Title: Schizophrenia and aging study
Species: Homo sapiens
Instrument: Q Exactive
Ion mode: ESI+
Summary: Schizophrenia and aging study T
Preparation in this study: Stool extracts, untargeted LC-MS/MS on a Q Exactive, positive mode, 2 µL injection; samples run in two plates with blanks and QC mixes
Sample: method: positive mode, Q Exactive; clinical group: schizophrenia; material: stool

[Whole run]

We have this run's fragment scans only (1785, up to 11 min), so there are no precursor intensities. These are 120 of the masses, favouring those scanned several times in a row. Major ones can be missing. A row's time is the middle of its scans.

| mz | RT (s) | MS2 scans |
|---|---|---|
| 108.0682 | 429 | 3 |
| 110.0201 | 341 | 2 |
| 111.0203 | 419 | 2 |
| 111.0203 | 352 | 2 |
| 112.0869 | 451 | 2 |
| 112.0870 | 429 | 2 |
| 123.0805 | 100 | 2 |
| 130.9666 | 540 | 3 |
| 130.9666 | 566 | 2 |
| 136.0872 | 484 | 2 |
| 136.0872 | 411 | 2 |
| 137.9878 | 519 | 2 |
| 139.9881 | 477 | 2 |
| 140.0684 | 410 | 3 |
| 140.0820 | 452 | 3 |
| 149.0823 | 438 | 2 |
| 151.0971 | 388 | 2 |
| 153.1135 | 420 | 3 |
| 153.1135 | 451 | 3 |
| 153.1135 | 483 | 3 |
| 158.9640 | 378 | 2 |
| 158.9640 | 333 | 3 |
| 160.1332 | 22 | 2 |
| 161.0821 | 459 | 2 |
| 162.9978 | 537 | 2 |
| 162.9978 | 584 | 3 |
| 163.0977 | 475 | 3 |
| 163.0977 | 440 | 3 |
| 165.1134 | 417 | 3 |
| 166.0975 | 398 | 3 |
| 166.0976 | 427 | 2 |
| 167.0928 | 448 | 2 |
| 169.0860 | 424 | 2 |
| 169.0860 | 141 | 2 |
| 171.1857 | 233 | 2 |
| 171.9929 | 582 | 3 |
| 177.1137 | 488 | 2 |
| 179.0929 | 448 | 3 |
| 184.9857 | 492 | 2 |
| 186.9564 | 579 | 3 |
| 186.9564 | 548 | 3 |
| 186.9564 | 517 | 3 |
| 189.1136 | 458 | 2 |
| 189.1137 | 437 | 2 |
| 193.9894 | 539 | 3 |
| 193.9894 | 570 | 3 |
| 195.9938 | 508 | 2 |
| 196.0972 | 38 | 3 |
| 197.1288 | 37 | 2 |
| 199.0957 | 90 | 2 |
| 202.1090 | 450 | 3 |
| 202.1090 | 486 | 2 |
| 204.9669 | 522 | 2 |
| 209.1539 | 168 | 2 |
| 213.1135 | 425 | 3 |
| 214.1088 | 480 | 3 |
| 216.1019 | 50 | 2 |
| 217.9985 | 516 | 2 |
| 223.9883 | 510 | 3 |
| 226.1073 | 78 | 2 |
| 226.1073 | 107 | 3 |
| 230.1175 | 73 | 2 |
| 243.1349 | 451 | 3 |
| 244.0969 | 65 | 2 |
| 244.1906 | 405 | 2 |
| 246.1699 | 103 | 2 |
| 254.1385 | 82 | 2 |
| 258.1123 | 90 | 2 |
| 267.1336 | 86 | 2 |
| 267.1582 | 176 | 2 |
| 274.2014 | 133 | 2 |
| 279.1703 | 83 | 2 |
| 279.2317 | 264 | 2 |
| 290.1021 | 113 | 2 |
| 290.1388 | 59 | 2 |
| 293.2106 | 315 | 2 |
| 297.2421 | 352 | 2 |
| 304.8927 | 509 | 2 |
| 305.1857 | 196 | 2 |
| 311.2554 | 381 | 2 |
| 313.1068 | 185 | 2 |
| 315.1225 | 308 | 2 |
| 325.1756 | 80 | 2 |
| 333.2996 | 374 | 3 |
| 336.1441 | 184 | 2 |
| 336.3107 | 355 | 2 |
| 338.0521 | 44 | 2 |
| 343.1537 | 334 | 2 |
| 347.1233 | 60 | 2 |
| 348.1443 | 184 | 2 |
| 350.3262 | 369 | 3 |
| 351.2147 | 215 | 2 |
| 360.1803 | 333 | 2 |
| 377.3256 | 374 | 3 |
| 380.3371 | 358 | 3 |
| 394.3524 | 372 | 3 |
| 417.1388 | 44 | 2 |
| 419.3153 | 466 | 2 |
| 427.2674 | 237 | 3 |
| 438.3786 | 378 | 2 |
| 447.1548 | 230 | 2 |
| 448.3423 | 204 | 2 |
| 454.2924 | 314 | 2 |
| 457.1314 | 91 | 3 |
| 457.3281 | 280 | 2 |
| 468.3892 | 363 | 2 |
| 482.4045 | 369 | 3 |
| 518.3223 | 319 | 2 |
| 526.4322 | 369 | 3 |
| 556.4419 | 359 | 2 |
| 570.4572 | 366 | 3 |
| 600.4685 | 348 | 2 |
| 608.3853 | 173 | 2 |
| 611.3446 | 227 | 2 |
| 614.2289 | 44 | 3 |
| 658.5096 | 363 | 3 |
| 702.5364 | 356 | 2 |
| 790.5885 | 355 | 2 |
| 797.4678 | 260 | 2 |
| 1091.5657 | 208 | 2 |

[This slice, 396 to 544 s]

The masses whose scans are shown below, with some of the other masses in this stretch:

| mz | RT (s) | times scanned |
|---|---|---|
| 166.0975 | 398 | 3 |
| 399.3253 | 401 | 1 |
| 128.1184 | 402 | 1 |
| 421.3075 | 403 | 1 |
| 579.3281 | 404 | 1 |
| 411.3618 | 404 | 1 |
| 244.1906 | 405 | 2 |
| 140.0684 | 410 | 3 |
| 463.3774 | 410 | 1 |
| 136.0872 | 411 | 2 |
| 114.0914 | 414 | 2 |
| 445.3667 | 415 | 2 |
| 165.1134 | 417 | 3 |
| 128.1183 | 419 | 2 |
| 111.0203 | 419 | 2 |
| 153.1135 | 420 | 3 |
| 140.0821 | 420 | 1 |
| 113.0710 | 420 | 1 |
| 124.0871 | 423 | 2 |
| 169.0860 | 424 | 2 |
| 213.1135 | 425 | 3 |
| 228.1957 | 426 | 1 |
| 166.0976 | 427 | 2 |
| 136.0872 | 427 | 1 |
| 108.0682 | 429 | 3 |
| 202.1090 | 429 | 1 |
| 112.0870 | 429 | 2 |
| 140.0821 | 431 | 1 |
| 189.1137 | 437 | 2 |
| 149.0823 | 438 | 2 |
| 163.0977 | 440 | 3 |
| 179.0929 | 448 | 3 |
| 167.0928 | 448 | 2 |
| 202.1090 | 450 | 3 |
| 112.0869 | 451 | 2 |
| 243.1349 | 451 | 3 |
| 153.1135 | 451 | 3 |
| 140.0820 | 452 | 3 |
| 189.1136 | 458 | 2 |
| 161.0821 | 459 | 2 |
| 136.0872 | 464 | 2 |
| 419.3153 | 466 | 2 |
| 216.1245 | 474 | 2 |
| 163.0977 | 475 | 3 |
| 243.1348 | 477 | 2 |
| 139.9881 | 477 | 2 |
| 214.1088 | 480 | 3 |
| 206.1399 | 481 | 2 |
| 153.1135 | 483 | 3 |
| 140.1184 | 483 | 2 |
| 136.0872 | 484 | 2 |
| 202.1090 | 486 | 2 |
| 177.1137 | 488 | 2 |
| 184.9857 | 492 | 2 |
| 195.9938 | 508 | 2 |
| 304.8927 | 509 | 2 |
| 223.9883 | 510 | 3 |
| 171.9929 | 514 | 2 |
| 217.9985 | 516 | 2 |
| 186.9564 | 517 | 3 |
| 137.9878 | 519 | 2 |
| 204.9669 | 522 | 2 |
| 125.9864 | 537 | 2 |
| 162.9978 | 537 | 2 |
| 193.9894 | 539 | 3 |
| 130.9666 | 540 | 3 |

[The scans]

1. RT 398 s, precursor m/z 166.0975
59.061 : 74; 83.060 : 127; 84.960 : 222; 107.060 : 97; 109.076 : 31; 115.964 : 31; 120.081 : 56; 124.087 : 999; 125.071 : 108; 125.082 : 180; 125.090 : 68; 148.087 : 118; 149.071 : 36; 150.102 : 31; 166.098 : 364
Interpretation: Ion C8H12N3O+, likely [M+H]+ of C8H11N3O; structure open. Confidence 0.88.
Possible structures for C8H11N3O [M+H]+ (probability): N-(2,5-dimethylpyrimidin-4-yl)acetamide, CC(=O)Nc1nc(C)ncc1C (in silico): 9%; CC(=O)Nc1cnc(C)nc1C (in silico): 4%; CC(=O)Nc1nc(C)cnc1C (in silico): 4%; not listed: 83%
Annotated peaks: 59.061 C2H7N2+; 83.060 C4H7N2+ loss of C4H5NO; 107.060 C6H7N2+ loss of C2H5NO; 124.087 C6H10N3+ loss of C2H2O; 125.071 C6H9N2O+ loss of C2H3N; 148.087 C8H10N3+ loss of H2O; 166.098 C8H12N3O+ (precursor)

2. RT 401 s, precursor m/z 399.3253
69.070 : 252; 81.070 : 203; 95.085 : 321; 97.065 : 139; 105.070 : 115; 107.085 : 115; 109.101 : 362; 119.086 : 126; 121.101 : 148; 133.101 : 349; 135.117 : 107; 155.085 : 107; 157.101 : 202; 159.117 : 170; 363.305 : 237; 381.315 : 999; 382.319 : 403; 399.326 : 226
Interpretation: Composition C27H43O2+; not identified further. Confidence 0.99. Class: Steroids and steroid derivatives.
Annotated peaks: 69.070 C5H9+; 81.070 C6H9+; 95.085 C7H11+; 97.065 C6H9O+; 105.070 C8H9+; 107.085 C8H11+; 109.101 C8H13+; 119.086 C9H11+; 121.101 C9H13+; 133.101 C10H13+; 135.117 C10H15+; 155.085 C12H11+; 157.101 C12H13+; 159.117 C12H15+; 363.305 C27H39+ loss of 2 H2O; 381.315 C27H41O+ loss of H2O; 399.326 C27H43O2+ (precursor)

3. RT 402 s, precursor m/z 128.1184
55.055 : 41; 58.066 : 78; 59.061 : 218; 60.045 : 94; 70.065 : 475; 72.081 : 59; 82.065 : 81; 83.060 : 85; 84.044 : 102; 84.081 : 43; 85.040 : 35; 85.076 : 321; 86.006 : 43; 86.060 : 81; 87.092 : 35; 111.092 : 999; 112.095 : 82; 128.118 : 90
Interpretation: Composition C6H14N3+; not identified further. Confidence 1.00.
Possible structures for C6H13N3 [M+H]+ (probability): 2-(2-methyl-4,5-dihydroimidazol-1-yl)ethanamine, CC1=NCCN1CCN: 10%; not listed: 90%
Annotated peaks: 55.055 C4H7+ loss of C2H7N3; 58.066 C3H8N+ loss of C3H6N2; 59.061 C2H7N2+ loss of C4H7N; 70.065 C4H8N+ loss of C2H6N2; 72.081 C4H10N+ loss of C2H4N2; 82.065 C5H8N+ loss of CH6N2; 83.060 C4H7N2+ loss of C2H7N; 84.081 C5H10N+ loss of CH4N2; 85.076 C4H9N2+ loss of C2H5N; 111.092 C6H11N2+ loss of NH3; 128.118 C6H14N3+ (precursor)

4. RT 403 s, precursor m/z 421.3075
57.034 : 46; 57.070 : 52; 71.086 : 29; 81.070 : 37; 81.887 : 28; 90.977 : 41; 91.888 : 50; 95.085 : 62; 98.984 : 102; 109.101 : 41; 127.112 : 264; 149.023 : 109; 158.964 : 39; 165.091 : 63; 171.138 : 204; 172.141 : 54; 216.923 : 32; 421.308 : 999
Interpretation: Composition C27H42NaO2+; not identified further. Confidence 0.93. Class: Steroids and steroid derivatives. This ion alone may not settle the call.
Annotated peaks: 57.034 C3H5O+; 57.070 C4H9+; 71.086 C5H11+; 81.070 C6H9+; 95.085 C7H11+; 109.101 C8H13+; 127.112 C8H15O+; 165.091 C10H13O2+; 171.138 C10H19O2+; 421.308 C27H42NaO2+ (precursor)

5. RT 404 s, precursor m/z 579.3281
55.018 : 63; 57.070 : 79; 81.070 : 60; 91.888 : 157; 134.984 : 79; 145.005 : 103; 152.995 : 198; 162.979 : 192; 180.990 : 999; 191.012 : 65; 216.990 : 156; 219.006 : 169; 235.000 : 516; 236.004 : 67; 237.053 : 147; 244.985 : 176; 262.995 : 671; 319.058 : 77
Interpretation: Ion C28H52O10P+, likely [M+H]+ of C28H51O10P; structure open. Confidence 0.83.
Possible structures for C28H51O10P [M+H]+ (probability): CCCCOC(=O)CC(C(=O)OCCCC)P(=O)(OCCCC)C(CC(=O)OCCCC)C(=O)OCCCC (in silico): 18%; not listed: 82%
Annotated peaks: 55.018 C3H3O+; 57.070 C4H9+; 81.070 C6H9+; 134.984 C3H4O4P+; 145.005 C5H6O3P+; 152.995 C3H6O5P+; 162.979 C4H4O5P+; 180.990 C4H6O6P+; 216.990 C7H6O6P+; 219.006 C7H8O6P+; 235.000 C7H8O7P+; 237.053 C8H14O6P+; 244.985 C8H6O7P+; 262.995 C8H8O8P+

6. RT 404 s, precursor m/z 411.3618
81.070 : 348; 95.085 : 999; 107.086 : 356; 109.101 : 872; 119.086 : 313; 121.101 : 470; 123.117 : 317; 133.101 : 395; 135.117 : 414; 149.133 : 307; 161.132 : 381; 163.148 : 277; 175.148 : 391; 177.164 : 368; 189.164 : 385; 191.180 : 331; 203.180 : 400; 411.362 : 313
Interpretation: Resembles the [M+H-H2O]+ spectrum of Beta-Boswellic acid (CC1CCC2(C)CCC3(C)C(=CCC4C5(C)CCC(O)C(C)(C(=O)O)C5CCC43C)C2C1C, m/z 439.3571); the precursor differs by -CO. That gives C29H47O+. The formula is firmer than the structure.
Annotated peaks: 81.070 C6H9+; 95.085 C7H11+; 107.086 C8H11+; 109.101 C8H13+; 119.086 C9H11+; 121.101 C9H13+; 123.117 C9H15+; 133.101 C10H13+; 135.117 C10H15+; 149.133 C11H17+; 161.132 C12H17+; 163.148 C12H19+; 175.148 C13H19+; 177.164 C13H21+; 189.164 C14H21+; 191.180 C14H23+; 203.180 C15H23+; 411.362 C29H47O+ (precursor)

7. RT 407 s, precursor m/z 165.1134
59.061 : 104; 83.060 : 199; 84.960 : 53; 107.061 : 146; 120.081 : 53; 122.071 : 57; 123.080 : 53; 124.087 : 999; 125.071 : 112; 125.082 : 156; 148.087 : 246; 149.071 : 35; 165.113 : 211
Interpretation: Composition C8H13N4+; not identified further. Confidence 1.00.
Annotated peaks: 59.061 C2H7N2+; 83.060 C4H7N2+ loss of C4H6N2; 107.061 C6H7N2+ loss of C2H6N2; 122.071 C6H8N3+ loss of C2H5N; 124.087 C6H10N3+ loss of C2H3N; 125.082 C5H9N4+ loss of C3H4; 148.087 C8H10N3+ loss of NH3; 165.113 C8H13N4+ (precursor)

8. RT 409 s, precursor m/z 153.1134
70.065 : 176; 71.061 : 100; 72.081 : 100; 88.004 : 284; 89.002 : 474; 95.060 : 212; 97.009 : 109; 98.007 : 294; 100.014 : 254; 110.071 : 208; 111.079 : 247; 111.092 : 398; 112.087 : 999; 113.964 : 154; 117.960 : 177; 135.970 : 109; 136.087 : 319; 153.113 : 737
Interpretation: Composition C7H13N4+; not identified further. Confidence 1.00.
Annotated peaks: 70.065 C4H8N+ loss of C3H5N3; 71.061 C3H7N2+ loss of C4H6N2; 72.081 C4H10N+ loss of C3H3N3; 95.060 C5H7N2+ loss of C2H6N2; 110.071 C5H8N3+ loss of C2H5N; 111.092 C6H11N2+ loss of CH2N2; 112.087 C5H10N3+ loss of C2H3N; 136.087 C7H10N3+ loss of NH3; 153.113 C7H13N4+ (precursor)

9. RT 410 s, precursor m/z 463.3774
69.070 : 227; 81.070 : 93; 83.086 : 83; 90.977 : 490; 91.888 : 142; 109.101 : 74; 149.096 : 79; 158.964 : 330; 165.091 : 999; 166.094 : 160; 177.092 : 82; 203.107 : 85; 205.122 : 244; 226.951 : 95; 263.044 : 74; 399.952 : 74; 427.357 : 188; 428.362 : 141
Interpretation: Tentatively Cc1c(C)c2c(c(C)c1O)CCC(C)(CCCC(C)CCCC(C)(O)CCCC(C)(C)O)O2 or a related isomer (C29H50O4, [M+H]+). Confidence 0.52. Class: Prenol lipids.
Possible structures for C29H50O4 [M+H]+ (probability): Cc1c(C)c2c(c(C)c1O)CCC(C)(CCCC(C)CCCC(C)(O)CCCC(C)(C)O)O2: 39%; Cc1c(C)c2c(c(C)c1O)CCC(C)(CCCC(C)CC(O)CC(C)CCCC(C)(C)O)O2: 6%; not listed: 55%
Annotated peaks: 69.070 C5H9+; 81.070 C6H9+; 83.086 C6H11+; 109.101 C8H13+; 149.096 C10H13O+; 165.091 C10H13O2+; 177.092 C11H13O2+; 203.107 C13H15O2+; 205.122 C13H17O2+; 427.357 C29H47O2+ loss of 2 H2O

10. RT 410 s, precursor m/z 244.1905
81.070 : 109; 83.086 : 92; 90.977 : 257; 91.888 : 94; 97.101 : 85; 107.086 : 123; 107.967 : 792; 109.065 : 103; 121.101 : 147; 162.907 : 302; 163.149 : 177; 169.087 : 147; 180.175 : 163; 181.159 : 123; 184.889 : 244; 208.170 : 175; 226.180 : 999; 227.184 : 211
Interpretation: Ion C13H26NO3+, likely [M+H]+ of C13H25NO3; structure open. Confidence 0.93. Class: Fatty Acyls.
Possible structures for C13H25NO3 [M+H]+ (probability): 13-amino-13-oxotridecanoic acid, NC(=O)CCCCCCCCCCCC(=O)O (in silico): 13%; N-Undecanoylglycine, CCCCCCCCCCC(=O)NCC(=O)O: 5%; not listed: 82%
Annotated peaks: 81.070 C6H9+; 83.086 C6H11+; 97.101 C7H13+; 107.086 C8H11+; 109.065 C7H9O+; 121.101 C9H13+; 163.149 C12H19+; 180.175 C12H22N+ loss of CH2O2 + H2O; 181.159 C12H21O+ loss of CH5NO2; 208.170 C13H22NO+ loss of 2 H2O; 226.180 C13H24NO2+ loss of H2O

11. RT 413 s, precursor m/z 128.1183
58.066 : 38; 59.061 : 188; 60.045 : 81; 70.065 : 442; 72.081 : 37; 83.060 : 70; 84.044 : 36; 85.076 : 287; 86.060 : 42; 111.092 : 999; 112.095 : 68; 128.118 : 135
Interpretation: Composition C6H14N3+; not identified further. Confidence 1.00.
Possible structures for C6H13N3 [M+H]+ (probability): 2-(2-methyl-4,5-dihydroimidazol-1-yl)ethanamine, CC1=NCCN1CCN: 10%; not listed: 90%
Annotated peaks: 59.061 C2H7N2+ loss of C4H7N; 70.065 C4H8N+ loss of C2H6N2; 83.060 C4H7N2+ loss of C2H7N; 85.076 C4H9N2+ loss of C2H5N; 111.092 C6H11N2+ loss of NH3; 128.118 C6H14N3+ (precursor)

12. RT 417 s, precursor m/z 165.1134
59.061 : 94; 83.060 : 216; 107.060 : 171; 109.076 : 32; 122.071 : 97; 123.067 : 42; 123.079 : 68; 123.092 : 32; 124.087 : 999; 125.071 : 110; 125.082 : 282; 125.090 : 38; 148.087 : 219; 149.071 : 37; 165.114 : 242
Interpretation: Composition C8H13N4+; not identified further. Confidence 1.00.
Annotated peaks: 59.061 C2H7N2+; 83.060 C4H7N2+ loss of C4H6N2; 107.060 C6H7N2+ loss of C2H6N2; 122.071 C6H8N3+ loss of C2H5N; 123.067 C5H7N4+ loss of C3H6; 124.087 C6H10N3+ loss of C2H3N; 125.082 C5H9N4+ loss of C3H4; 148.087 C8H10N3+ loss of NH3; 165.114 C8H13N4+ (precursor)

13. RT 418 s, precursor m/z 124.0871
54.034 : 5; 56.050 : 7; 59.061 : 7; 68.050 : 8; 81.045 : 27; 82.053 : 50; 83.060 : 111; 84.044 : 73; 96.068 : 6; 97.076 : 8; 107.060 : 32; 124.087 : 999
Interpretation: Composition C6H10N3+; not identified further. Confidence 1.00.
Annotated peaks: 54.034 C3H4N+ loss of C3H6N2; 56.050 C3H6N+ loss of C3H4N2; 59.061 C2H7N2+ loss of C4H3N; 68.050 C4H6N+ loss of C2H4N2; 81.045 C4H5N2+ loss of C2H5N; 83.060 C4H7N2+ loss of C2H3N; 97.076 C5H9N2+ loss of HCN; 107.060 C6H7N2+ loss of NH3; 124.087 C6H10N3+ (precursor)

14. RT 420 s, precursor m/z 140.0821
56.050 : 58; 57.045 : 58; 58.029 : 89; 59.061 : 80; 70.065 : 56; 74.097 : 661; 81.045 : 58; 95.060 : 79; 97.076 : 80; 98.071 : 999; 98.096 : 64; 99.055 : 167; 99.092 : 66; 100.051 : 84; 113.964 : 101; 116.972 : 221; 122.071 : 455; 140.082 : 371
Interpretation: Ion C6H10N3O+, likely [M+H]+ of C6H9N3O; structure open. Confidence 0.91.
Annotated peaks: 56.050 C3H6N+ loss of C3H4N2O; 57.045 C2H5N2+ loss of C4H5NO; 58.029 C2H4NO+ loss of C4H6N2; 59.061 C2H7N2+ loss of C4H3NO; 70.065 C4H8N+ loss of C2H2N2O; 81.045 C4H5N2+ loss of C2H5NO; 95.060 C5H7N2+ loss of CH3NO; 97.076 C5H9N2+ loss of HNCO; 98.071 C4H8N3+ loss of C2H2O; 99.055 C4H7N2O+ loss of C2H3N; 100.051 C3H6N3O+ loss of C3H4; 122.071 C6H8N3+ loss of H2O; 140.082 C6H10N3O+ (precursor)

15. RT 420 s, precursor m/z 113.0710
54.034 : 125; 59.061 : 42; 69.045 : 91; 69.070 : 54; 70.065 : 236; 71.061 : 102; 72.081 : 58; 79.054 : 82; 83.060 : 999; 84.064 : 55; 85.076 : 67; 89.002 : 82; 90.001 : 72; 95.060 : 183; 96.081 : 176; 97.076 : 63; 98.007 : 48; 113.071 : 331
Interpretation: Composition C5H9N2O+; not identified further. Confidence 1.00.
Annotated peaks: 54.034 C3H4N+ loss of C2H5NO; 59.061 C2H7N2+ loss of C3H2O; 69.045 C3H5N2+ loss of C2H4O; 70.065 C4H8N+ loss of HNCO; 71.061 C3H7N2+ loss of C2H2O; 83.060 C4H7N2+ loss of CH2O; 85.076 C4H9N2+ loss of CO; 95.060 C5H7N2+ loss of H2O; 113.071 C5H9N2O+ (precursor)

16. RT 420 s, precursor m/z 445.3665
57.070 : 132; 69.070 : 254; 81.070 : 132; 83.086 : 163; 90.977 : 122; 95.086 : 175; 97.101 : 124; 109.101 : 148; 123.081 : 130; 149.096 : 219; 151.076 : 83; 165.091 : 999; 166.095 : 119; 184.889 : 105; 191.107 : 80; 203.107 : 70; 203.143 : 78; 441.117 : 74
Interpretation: Elutes with scan 9, and together they fit one molecule, C29H50O4, as [M+H]+ there and [M+H-H2O]+ here. So this ion is probably C29H49O3+.
Possible structures for C29H48O3 [M+H]+ (probability): Cc1c(C)c2c(c(C)c1O)CC(=O)C(C)(CCCC(C)CCCC(C)CCCC(C)C)O2: 13%; Cc1c(C)c2c(c(C)c1O)CCC(C)(CCCC(C)CCCC(C)CCCC1(C)CO1)O2 (in silico): 3%; not listed: 84%
Annotated peaks: 57.070 C4H9+; 69.070 C5H9+; 81.070 C6H9+; 83.086 C6H11+; 95.086 C7H11+; 97.101 C7H13+; 109.101 C8H13+; 123.081 C8H11O+; 149.096 C10H13O+; 151.076 C9H11O2+; 165.091 C10H13O2+; 191.107 C12H15O2+; 203.107 C13H15O2+; 203.143 C14H19O+

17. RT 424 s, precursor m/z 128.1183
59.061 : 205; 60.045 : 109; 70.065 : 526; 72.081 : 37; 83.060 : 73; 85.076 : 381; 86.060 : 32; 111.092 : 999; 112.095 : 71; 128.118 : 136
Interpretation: Composition C6H14N3+; not identified further. Confidence 1.00.
Possible structures for C6H13N3 [M+H]+ (probability): 2-(2-methyl-4,5-dihydroimidazol-1-yl)ethanamine, CC1=NCCN1CCN: 10%; not listed: 90%
Annotated peaks: 59.061 C2H7N2+ loss of C4H7N; 70.065 C4H8N+ loss of C2H6N2; 83.060 C4H7N2+ loss of C2H7N; 85.076 C4H9N2+ loss of C2H5N; 111.092 C6H11N2+ loss of NH3; 128.118 C6H14N3+ (precursor)

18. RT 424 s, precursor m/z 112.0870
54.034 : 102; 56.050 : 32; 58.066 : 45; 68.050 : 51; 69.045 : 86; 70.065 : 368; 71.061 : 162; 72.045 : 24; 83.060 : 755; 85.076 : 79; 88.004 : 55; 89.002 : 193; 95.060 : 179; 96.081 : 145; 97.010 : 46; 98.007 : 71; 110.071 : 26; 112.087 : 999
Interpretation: Composition C5H10N3+; not identified further. Confidence 1.00.
Annotated peaks: 54.034 C3H4N+ loss of C2H6N2; 56.050 C3H6N+ loss of C2H4N2; 58.066 C3H8N+ loss of C2H2N2; 68.050 C4H6N+ loss of CH4N2; 69.045 C3H5N2+ loss of C2H5N; 70.065 C4H8N+ loss of CH2N2; 71.061 C3H7N2+ loss of C2H3N; 83.060 C4H7N2+ loss of CH3N; 85.076 C4H9N2+ loss of HCN; 95.060 C5H7N2+ loss of NH3; 112.087 C5H10N3+ (precursor)

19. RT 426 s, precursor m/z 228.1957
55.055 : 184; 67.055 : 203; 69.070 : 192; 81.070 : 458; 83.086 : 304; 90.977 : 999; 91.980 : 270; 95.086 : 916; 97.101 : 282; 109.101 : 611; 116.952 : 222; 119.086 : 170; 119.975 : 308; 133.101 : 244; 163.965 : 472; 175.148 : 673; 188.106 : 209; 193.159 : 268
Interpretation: Composition C13H26NO2+; not identified further. Confidence 1.00.
Annotated peaks: 55.055 C4H7+; 67.055 C5H7+; 69.070 C5H9+; 81.070 C6H9+; 83.086 C6H11+; 95.086 C7H11+; 97.101 C7H13+; 109.101 C8H13+; 119.086 C9H11+; 133.101 C10H13+; 175.148 C13H19+ loss of 2 H2O + NH3; 193.159 C13H21O+ loss of H2O + NH3

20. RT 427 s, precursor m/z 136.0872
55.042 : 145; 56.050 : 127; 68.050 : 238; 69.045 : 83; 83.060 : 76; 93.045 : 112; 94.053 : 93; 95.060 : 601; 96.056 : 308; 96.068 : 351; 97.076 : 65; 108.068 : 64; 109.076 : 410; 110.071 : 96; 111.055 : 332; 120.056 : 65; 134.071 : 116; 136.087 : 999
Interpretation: Composition C7H10N3+; not identified further. Confidence 0.94.
Annotated peaks: 56.050 C3H6N+ loss of C4H4N2; 68.050 C4H6N+ loss of C3H4N2; 69.045 C3H5N2+ loss of C4H5N; 83.060 C4H7N2+ loss of C3H3N; 93.045 C5H5N2+ loss of C2H5N; 94.053 C5H6N2+•; 95.060 C5H7N2+ loss of C2H3N; 96.056 C4H6N3+ loss of C3H4; 97.076 C5H9N2+ loss of C2HN; 108.068 C6H8N2+•; 109.076 C6H9N2+ loss of HCN; 110.071 C5H8N3+ loss of C2H2; 120.056 C6H6N3+ loss of CH4; 136.087 C7H10N3+ (precursor)

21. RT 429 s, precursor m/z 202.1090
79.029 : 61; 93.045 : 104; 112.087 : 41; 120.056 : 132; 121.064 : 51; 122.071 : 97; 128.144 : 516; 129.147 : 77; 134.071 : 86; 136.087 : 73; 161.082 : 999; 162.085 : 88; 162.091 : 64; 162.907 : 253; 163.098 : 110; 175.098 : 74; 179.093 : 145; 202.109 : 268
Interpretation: Composition C10H12N5+; not identified further. Confidence 0.98.
Annotated peaks: 79.029 C4H3N2+; 93.045 C5H5N2+; 120.056 C6H6N3+ loss of C4H6N2; 122.071 C6H8N3+ loss of C4H4N2; 134.071 C7H8N3+ loss of C3H4N2; 136.087 C7H10N3+ loss of C3H2N2; 161.082 C8H9N4+ loss of C2H3N; 163.098 C8H11N4+ loss of C2HN; 175.098 C9H11N4+ loss of HCN; 202.109 C10H12N5+ (precursor)

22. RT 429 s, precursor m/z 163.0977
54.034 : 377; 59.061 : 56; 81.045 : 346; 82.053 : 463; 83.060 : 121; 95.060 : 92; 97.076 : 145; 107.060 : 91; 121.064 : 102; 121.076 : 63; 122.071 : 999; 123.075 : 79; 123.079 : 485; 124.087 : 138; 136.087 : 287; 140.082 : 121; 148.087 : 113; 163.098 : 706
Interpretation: Composition C8H11N4+; not identified further. Confidence 1.00.
Annotated peaks: 54.034 C3H4N+; 59.061 C2H7N2+; 81.045 C4H5N2+ loss of C4H6N2; 83.060 C4H7N2+ loss of C4H4N2; 95.060 C5H7N2+ loss of C3H4N2; 97.076 C5H9N2+ loss of C3H2N2; 107.060 C6H7N2+ loss of C2H4N2; 121.064 C6H7N3+•; 121.076 C7H9N2+ loss of CH2N2; 122.071 C6H8N3+ loss of C2H3N; 123.079 C6H9N3+•; 124.087 C6H10N3+ loss of C2HN; 136.087 C7H10N3+ loss of HCN; 163.098 C8H11N4+ (precursor)

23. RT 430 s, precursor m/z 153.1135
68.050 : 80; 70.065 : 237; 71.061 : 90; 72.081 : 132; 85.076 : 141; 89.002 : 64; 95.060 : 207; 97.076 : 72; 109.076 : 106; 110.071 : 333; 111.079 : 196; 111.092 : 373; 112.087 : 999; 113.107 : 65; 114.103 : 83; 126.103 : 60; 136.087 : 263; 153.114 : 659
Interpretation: Composition C7H13N4+; not identified further. Confidence 1.00.
Annotated peaks: 68.050 C4H6N+ loss of C3H7N3; 70.065 C4H8N+ loss of C3H5N3; 71.061 C3H7N2+ loss of C4H6N2; 72.081 C4H10N+ loss of C3H3N3; 85.076 C4H9N2+ loss of C3H4N2; 95.060 C5H7N2+ loss of C2H6N2; 97.076 C5H9N2+ loss of C2H4N2; 109.076 C6H9N2+ loss of CH4N2; 110.071 C5H8N3+ loss of C2H5N; 111.092 C6H11N2+ loss of CH2N2; 112.087 C5H10N3+ loss of C2H3N; 113.107 C6H13N2+ loss of CN2; 114.103 C5H12N3+ loss of C2HN; 126.103 C6H12N3+ loss of HCN; 136.087 C7H10N3+ loss of NH3; 153.114 C7H13N4+ (precursor)

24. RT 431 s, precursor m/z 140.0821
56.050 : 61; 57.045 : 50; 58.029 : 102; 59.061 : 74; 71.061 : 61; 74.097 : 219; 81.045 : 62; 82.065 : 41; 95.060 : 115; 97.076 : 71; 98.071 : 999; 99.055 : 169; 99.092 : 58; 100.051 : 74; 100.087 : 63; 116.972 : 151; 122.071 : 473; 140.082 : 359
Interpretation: Ion C6H10N3O+, likely [M+H]+ of C6H9N3O; structure open. Confidence 0.91.
Annotated peaks: 56.050 C3H6N+ loss of C3H4N2O; 57.045 C2H5N2+ loss of C4H5NO; 58.029 C2H4NO+ loss of C4H6N2; 59.061 C2H7N2+ loss of C4H3NO; 71.061 C3H7N2+ loss of C3H3NO; 81.045 C4H5N2+ loss of C2H5NO; 82.065 C5H8N+ loss of CH2N2O; 95.060 C5H7N2+ loss of CH3NO; 97.076 C5H9N2+ loss of HNCO; 98.071 C4H8N3+ loss of C2H2O; 99.055 C4H7N2O+ loss of C2H3N; 100.051 C3H6N3O+ loss of C3H4; 122.071 C6H8N3+ loss of H2O; 140.082 C6H10N3O+ (precursor)

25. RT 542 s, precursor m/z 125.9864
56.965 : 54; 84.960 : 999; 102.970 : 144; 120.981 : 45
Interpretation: Likely calcium adduct ion: CaC3H4NO2+. Confidence 0.65.

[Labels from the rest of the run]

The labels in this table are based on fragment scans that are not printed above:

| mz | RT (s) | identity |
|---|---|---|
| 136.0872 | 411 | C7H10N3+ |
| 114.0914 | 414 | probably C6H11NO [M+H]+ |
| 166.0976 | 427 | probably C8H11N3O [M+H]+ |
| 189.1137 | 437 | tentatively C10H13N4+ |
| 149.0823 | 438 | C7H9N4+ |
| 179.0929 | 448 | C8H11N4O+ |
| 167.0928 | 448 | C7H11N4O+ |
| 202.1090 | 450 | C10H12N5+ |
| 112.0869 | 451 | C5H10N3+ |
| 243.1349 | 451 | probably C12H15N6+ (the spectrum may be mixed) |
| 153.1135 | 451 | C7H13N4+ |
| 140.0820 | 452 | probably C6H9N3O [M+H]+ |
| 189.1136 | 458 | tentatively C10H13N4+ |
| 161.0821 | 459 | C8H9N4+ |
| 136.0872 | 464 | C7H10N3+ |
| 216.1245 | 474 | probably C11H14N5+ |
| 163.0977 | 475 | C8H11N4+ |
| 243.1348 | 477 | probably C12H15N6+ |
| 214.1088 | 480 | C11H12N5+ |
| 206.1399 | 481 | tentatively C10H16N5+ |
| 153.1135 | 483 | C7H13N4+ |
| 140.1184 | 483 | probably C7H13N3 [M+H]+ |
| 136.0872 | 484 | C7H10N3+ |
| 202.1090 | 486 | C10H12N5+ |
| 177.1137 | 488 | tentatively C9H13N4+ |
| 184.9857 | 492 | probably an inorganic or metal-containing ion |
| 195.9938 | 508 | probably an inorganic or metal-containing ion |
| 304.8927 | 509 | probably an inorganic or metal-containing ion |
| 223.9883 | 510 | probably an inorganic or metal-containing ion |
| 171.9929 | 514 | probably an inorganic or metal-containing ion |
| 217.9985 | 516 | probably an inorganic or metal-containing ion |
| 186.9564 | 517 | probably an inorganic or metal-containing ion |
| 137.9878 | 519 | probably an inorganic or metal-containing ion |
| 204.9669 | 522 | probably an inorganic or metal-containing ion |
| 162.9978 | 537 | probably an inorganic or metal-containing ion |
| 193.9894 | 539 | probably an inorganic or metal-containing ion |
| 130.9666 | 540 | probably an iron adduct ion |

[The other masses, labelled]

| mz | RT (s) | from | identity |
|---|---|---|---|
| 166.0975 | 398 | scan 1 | probably C8H11N3O [M+H]+ |
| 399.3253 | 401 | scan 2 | C27H43O2+ |
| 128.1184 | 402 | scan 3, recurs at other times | C6H14N3+ (perhaps background, or a peak's tail) |
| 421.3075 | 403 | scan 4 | probably C27H42NaO2+ |
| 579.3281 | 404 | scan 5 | probably C28H51O10P [M+H]+ |
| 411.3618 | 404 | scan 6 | C29H47O+ |
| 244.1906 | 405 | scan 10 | probably C13H25NO3 [M+H]+ |
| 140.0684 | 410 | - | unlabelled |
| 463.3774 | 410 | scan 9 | tentatively Cc1c(C)c2c(c(C)c1O)CCC(C)(CCCC(C)CCCC(C)(O)CCCC(C)(C)O)O2 or an isomer, C29H50O4 [M+H]+ |
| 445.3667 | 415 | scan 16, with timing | probably [M+H-H2O]+ of the molecule that gives 463.3774 (C29H50O4) |
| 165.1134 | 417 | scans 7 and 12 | C8H13N4+ |
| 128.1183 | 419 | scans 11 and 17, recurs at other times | C6H14N3+ (perhaps background, or a peak's tail) |
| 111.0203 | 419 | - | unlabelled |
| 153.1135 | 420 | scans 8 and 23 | C7H13N4+ |
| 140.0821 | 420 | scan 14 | probably C6H9N3O [M+H]+ |
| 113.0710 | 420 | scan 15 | C5H9N2O+ |
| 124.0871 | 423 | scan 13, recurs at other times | C6H10N3+ (perhaps background, or a peak's tail) |
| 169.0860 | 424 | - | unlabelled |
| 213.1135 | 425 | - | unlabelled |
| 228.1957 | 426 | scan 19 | C13H26NO2+ |
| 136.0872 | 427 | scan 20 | C7H10N3+ |
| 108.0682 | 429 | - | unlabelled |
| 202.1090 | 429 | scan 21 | C10H12N5+ |
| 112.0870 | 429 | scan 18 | C5H10N3+ |
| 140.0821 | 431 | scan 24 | probably C6H9N3O [M+H]+ |
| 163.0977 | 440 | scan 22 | C8H11N4+ |
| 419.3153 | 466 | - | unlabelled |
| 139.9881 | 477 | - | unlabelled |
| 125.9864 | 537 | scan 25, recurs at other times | probably a calcium adduct ion (perhaps background, or a peak's tail) |

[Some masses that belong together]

- At 410 s, 2 masses probably come from one molecule, tentatively Cc1c(C)c2c(c(C)c1O)CCC(C)(CCCC(C)CCCC(C)(O)CCCC(C)(C)O)O2 or an isomer (C29H50O4): 463.3774 [M+H]+ and 445.3667 [M+H-H2O]+.